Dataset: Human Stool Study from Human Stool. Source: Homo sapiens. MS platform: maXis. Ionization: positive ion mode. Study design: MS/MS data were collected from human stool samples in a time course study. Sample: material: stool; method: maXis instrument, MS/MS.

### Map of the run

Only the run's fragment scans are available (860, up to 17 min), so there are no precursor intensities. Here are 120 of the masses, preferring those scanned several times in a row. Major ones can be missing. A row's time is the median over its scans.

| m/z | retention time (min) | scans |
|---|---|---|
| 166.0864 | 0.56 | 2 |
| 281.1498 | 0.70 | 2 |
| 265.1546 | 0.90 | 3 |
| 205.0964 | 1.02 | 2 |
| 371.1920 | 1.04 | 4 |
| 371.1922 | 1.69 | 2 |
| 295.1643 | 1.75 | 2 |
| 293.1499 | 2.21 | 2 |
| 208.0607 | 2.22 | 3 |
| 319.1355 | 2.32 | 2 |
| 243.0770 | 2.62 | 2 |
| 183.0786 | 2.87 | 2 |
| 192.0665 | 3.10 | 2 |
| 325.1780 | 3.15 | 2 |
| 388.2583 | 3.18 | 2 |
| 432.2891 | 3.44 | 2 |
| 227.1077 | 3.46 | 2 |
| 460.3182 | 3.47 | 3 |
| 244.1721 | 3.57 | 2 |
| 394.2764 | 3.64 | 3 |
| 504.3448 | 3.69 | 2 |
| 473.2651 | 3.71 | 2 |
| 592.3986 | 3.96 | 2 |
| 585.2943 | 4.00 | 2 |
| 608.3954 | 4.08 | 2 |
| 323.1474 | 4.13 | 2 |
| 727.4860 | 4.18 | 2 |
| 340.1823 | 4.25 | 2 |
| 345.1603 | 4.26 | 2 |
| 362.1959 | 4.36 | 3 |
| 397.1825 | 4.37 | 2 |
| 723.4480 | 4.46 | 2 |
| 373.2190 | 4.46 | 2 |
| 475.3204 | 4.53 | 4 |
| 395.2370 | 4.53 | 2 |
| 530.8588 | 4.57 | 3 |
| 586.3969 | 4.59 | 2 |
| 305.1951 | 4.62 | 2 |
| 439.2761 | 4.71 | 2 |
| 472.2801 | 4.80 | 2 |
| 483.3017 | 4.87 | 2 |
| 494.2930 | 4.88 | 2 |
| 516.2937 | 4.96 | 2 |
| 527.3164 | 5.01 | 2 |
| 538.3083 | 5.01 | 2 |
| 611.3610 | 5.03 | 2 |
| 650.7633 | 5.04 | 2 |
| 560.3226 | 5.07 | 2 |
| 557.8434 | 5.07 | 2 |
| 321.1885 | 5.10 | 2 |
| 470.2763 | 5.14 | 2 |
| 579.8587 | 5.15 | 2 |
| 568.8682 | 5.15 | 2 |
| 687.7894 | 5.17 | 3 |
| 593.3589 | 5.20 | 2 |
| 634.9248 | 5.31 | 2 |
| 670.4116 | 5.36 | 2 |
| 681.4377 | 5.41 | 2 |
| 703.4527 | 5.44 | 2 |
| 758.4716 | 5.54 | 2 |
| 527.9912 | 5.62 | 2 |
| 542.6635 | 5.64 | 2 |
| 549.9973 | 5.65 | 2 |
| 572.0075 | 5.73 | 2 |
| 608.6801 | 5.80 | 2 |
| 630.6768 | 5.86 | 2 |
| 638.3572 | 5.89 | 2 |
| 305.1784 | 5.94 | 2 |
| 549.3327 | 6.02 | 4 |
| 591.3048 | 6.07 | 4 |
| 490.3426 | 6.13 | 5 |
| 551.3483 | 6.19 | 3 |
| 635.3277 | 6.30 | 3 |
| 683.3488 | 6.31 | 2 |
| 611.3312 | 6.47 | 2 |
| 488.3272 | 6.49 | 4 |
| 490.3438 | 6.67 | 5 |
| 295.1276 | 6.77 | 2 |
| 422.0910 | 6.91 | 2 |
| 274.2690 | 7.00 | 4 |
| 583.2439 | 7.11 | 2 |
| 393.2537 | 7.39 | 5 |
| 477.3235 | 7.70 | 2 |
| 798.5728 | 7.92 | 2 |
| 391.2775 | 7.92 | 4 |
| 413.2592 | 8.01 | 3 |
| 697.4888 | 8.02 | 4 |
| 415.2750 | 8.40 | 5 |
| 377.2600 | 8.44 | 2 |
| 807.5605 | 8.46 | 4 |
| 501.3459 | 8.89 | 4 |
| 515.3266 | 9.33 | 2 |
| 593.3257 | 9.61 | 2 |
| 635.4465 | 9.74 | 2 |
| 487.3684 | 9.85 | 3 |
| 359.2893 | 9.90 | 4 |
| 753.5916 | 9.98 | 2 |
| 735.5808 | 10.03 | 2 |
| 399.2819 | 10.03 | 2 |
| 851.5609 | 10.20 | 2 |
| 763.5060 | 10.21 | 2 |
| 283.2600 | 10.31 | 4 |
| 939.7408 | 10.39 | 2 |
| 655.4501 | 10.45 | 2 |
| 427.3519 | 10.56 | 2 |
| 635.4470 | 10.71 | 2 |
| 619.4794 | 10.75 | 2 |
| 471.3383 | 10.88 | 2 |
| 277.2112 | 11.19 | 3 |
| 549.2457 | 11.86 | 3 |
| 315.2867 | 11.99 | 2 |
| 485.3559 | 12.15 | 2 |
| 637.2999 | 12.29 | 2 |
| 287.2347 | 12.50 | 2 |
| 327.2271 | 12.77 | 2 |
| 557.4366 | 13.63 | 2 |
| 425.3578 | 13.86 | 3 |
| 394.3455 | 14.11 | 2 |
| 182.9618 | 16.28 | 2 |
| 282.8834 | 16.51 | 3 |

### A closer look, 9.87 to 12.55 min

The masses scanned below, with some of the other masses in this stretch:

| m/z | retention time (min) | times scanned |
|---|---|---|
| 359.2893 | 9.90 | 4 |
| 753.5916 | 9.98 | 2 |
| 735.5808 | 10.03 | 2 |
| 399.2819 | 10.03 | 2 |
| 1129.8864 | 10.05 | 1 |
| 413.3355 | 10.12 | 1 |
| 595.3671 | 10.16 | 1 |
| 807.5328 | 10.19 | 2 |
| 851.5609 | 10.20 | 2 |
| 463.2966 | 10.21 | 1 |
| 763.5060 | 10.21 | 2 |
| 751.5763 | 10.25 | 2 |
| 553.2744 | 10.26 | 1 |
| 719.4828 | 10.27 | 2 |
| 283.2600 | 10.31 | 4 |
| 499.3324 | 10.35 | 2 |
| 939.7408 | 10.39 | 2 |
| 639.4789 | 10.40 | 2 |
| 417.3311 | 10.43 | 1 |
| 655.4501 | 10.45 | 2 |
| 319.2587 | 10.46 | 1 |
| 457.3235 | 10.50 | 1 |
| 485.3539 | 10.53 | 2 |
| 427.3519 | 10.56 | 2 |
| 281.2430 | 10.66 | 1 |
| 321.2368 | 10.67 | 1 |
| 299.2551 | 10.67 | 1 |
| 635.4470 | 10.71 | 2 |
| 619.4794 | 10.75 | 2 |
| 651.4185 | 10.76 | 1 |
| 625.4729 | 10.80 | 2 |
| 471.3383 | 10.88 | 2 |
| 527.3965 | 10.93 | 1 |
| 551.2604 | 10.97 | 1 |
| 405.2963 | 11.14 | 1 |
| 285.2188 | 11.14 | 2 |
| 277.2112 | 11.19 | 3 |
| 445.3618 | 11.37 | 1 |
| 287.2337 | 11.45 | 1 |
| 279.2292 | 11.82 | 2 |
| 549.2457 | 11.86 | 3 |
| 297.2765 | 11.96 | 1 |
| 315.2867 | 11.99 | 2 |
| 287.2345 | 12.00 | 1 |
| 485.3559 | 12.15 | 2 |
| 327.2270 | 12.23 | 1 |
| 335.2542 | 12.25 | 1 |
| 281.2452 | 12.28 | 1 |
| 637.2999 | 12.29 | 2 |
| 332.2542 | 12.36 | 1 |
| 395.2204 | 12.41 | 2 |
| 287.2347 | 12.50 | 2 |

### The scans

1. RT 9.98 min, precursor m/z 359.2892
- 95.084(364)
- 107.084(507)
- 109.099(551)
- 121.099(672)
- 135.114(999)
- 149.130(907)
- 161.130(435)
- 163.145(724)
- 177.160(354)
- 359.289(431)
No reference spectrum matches. Formula candidates: C19H39N2O4+, score 0.49.

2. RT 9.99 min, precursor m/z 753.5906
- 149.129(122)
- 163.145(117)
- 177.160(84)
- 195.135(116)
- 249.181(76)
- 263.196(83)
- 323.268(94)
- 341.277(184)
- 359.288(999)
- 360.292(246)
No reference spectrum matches. Formula candidates: C43H82N2O6P+, score 0.08.

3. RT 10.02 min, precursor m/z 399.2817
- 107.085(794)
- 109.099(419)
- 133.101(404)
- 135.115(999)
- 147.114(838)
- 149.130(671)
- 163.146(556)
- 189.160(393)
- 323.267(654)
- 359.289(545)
Likely Lithocholic acid, CC(CCC(=O)O)C1CCC2C3CCC4CC(O)CCC4(C)C3CCC12C or a close isomer (C24H40O3, [M+Na]+). Confidence 0.80. Class: Steroids and steroid derivatives. A better scan would help confirm this.
Chance of each structure for C24H40O3 [M+Na]+: 41% Lithocholic acid, CC(CCC(=O)O)C1CCC2C3CCC4CC(O)CCC4(C)C3CCC12C | 8% CC(CCC(=O)O)C1CCC2C3CCC4CCCCC4(C)C3C(O)CC12C | 7% 7alpha-Hydroxy-5beta-cholan-24-oic Acid, CC(CCC(=O)O)C1CCC2C3C(O)CC4CCCCC4(C)C3CCC12C | 3% CC(CCC(=O)O)C1CCC2C3CC(O)C4CCCCC4(C)C3CCC12C | 3% CC(CCC(=O)O)C1CCC2C3CCC4CC(O)CCC4C3CCCC12C | 38% other

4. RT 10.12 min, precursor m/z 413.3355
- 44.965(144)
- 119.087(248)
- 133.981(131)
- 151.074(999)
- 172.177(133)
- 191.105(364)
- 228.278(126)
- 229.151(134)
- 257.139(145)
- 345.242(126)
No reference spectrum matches. Formula candidates: C23H45N2O4+, score 0.14.

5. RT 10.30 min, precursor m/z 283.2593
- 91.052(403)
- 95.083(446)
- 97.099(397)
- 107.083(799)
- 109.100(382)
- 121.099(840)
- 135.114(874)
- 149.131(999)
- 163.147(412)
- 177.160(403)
Composition C18H35O2+; not identified further. Another ion of the same compound would help confirm this. Some main peaks are unassigned, so the spectrum may be mixed.

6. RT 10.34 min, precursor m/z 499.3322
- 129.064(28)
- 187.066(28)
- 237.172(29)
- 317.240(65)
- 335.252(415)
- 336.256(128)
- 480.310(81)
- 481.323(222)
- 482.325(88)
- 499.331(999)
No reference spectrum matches. Formula candidates: C26H48N2O5P+, score 0.18. Losses from the precursor: H2O to 481.323.

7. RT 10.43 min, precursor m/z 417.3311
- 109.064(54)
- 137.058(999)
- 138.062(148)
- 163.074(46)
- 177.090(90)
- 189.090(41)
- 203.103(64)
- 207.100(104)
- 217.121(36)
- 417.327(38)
Best ion formula, uncertain: C27H45O3+. A better scan would help confirm this. Confidence 0.80.
Fragment ions: 207.100: C12H15O3+ | 189.090: C12H13O2+ | 177.090: C11H13O2+ | 163.074: C10H11O2+ | 137.058: C8H9O2+ | 109.064: C7H9O+

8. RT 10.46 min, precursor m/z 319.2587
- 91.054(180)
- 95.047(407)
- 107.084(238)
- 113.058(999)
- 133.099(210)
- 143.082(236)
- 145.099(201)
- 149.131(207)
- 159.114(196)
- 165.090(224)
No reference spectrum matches. No confident formula.

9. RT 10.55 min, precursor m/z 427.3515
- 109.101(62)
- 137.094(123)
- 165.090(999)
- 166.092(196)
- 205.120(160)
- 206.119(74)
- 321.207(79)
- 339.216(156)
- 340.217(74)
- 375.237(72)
C29H47O2+; most likely C29H46O2 as [M+H]+. No structure assigned. A better scan would help confirm this. Confidence 0.74.
Fragment ions: 205.120: C13H17O2+ | 165.090: C10H13O2+ | 109.101: C8H13+

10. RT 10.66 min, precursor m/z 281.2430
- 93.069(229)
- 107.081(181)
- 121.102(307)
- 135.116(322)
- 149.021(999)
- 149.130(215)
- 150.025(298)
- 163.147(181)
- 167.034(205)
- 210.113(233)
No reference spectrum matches. No confident formula.

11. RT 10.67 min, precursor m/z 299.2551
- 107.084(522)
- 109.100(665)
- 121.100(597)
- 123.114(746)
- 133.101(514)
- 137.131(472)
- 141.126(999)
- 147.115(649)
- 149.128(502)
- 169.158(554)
[M+H]+ of C18H34O3; best candidate, uncertain: 10-Oxooctadecanoic acid, CCCCCCCCC(=O)CCCCCCCCC(=O)O. Some main peaks are unassigned, so the spectrum may be mixed.

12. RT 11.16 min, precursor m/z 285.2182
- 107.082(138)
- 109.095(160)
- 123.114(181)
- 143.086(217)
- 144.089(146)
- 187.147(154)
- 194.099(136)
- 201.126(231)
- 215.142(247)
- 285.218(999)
Best ion formula, uncertain: C20H29O+. A better scan would help confirm this. Some main peaks are unassigned, so the spectrum may be mixed.

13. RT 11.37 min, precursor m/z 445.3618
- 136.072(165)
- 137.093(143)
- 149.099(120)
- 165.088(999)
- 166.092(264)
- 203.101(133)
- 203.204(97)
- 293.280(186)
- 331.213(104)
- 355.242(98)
Best ion formula, uncertain: C29H49O3+. A better scan would help confirm this. Some main peaks are unassigned, so the spectrum may be mixed.

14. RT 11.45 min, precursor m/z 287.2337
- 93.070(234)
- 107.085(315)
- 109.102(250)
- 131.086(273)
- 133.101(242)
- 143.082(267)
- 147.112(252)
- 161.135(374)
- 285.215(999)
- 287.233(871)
Composition C20H31O+; not identified further. A better scan would help confirm this. Some main peaks are unassigned, so the spectrum may be mixed.

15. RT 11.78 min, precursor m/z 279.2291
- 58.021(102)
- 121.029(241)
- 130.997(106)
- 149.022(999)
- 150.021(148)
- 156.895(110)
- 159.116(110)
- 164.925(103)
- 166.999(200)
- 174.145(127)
Best ion formula, uncertain: C18H31O2+. A better scan would help confirm this. Some main peaks are unassigned, so the spectrum may be mixed.

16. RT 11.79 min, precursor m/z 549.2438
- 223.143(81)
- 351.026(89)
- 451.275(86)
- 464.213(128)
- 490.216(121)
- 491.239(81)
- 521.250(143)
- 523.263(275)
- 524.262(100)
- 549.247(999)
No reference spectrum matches. No confident formula. Losses from the precursor: CO to 521.250.

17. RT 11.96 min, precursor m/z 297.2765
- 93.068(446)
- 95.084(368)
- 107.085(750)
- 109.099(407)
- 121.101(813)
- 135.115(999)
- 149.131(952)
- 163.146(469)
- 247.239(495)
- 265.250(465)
Tentatively the lipid FA 18:1 methyl ester (C19H36O2, [M+H]+). Confidence 0.57.
Fragment ions: 265.250: C18H33O+ (loss of CH4O) | 247.239: C18H31+ | 149.131: C11H17+ | 135.115: C10H15+ | 121.101: C9H13+ | 107.085: C8H11+ | 95.084: C7H11+

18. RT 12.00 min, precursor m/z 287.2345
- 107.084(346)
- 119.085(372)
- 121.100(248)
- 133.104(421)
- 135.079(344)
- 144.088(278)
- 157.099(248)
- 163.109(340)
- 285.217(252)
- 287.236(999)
Best ion formula, uncertain: C20H31O+. Some main peaks are unassigned, so the spectrum may be mixed.

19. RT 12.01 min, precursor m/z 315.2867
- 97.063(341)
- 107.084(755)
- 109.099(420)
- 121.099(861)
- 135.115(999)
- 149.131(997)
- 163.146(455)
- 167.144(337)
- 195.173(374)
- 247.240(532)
C19H39O3+; most likely C19H38O3 as [M+H]+. No structure assigned. Some main peaks are unassigned, so the spectrum may be mixed.

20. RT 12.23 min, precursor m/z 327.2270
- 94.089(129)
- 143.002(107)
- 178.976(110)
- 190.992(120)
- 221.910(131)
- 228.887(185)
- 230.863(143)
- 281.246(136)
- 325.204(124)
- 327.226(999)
Best ion formula, uncertain: C20H32NaO2+. A better scan would help confirm this. Some main peaks are unassigned, so the spectrum may be mixed.

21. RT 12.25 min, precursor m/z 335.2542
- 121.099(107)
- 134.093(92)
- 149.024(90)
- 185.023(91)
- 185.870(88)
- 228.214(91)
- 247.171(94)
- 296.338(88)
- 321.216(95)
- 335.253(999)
Composition C19H36NaO3+; not identified further. Another ion of the same compound would help confirm this.

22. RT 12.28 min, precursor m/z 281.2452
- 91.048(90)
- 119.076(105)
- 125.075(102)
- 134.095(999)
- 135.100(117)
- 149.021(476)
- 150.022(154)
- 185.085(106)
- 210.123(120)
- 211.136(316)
Best ion formula, uncertain: C18H33O2+. A better scan would help confirm this. Some main peaks are unassigned, so the spectrum may be mixed.

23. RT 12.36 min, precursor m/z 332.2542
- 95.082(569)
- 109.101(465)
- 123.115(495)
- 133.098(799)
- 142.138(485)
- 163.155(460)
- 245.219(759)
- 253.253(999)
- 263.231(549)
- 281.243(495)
Best ion formula, uncertain: C21H34NO2+. A better scan would help confirm this. Some main peaks are unassigned, so the spectrum may be mixed.

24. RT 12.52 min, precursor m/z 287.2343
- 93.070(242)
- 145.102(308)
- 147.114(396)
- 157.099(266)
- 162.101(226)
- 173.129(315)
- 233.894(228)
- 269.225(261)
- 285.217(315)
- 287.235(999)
Composition C20H31O+; not identified further. A better scan would help confirm this. Some main peaks are unassigned, so the spectrum may be mixed.

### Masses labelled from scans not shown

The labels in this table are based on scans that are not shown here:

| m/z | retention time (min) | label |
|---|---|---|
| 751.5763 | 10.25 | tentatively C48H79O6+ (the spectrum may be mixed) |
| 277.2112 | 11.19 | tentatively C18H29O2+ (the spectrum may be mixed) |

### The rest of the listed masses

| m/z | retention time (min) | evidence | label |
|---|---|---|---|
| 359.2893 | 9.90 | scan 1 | unknown |
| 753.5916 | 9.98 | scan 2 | unknown |
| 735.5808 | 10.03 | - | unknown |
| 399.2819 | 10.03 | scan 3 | likely Lithocholic acid or an isomer, C24H40O3 [M+Na]+ |
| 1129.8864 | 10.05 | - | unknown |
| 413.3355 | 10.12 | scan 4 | unknown |
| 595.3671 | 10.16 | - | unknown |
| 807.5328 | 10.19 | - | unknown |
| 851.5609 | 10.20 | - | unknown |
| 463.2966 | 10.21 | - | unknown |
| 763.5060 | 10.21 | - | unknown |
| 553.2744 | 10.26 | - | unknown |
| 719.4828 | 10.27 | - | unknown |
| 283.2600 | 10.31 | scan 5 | probably C18H35O2+ (the spectrum may be mixed) |
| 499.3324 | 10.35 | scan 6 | unknown |
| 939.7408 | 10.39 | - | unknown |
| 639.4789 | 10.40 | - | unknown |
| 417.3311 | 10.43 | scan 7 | tentatively C27H45O3+ |
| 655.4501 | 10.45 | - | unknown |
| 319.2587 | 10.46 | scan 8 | unknown |
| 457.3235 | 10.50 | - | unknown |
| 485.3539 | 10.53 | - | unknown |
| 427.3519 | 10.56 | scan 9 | probably C29H46O2 [M+H]+ |
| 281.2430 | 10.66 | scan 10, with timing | probably [M+H-H2O]+ of the molecule that gives 299.2551 (tentatively 10-Oxooctadecanoic acid) |
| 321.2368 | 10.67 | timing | probably [M+Na]+ of the molecule that gives 299.2551 (tentatively 10-Oxooctadecanoic acid) |
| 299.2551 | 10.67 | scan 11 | tentatively 10-Oxooctadecanoic acid, C18H34O3 [M+H]+ (the spectrum may be mixed) |
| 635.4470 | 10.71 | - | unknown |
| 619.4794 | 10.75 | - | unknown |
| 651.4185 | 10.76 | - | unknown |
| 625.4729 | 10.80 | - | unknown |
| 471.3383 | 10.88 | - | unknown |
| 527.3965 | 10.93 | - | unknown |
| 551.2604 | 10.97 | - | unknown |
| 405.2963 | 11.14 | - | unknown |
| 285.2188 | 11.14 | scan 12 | tentatively C20H29O+ (the spectrum may be mixed) |
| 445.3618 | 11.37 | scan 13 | tentatively C29H49O3+ (the spectrum may be mixed) |
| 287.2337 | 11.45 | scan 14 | probably C20H31O+ (the spectrum may be mixed) |
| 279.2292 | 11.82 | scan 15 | tentatively C18H31O2+ (the spectrum may be mixed) |
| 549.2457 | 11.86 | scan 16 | unknown |
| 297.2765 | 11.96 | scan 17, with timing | tentatively FA 18:1 methyl ester, C19H36O2 [M+H]+, though it may just be [M+H-H2O]+ of the molecule that gives 315.2867 (C19H38O3) |
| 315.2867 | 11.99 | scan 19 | probably C19H38O3 [M+H]+ (the spectrum may be mixed) |
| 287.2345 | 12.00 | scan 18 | tentatively C20H31O+ (the spectrum may be mixed) |
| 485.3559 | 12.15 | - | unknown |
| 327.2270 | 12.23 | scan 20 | tentatively C20H32NaO2+ (the spectrum may be mixed) |
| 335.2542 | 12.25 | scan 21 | probably C19H36NaO3+ |
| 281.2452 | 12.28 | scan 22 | tentatively C18H33O2+ (the spectrum may be mixed) |
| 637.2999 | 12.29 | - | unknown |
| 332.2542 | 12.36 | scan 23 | tentatively C21H34NO2+ (the spectrum may be mixed) |
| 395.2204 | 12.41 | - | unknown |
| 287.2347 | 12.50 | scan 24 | probably C20H31O+ (the spectrum may be mixed) |

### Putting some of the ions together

- At 10.67 min, 3 masses probably come from one molecule, tentatively 10-Oxooctadecanoic acid (C18H34O3): 299.2551 [M+H]+, 321.2368 [M+Na]+ and 281.2430 [M+H-H2O]+.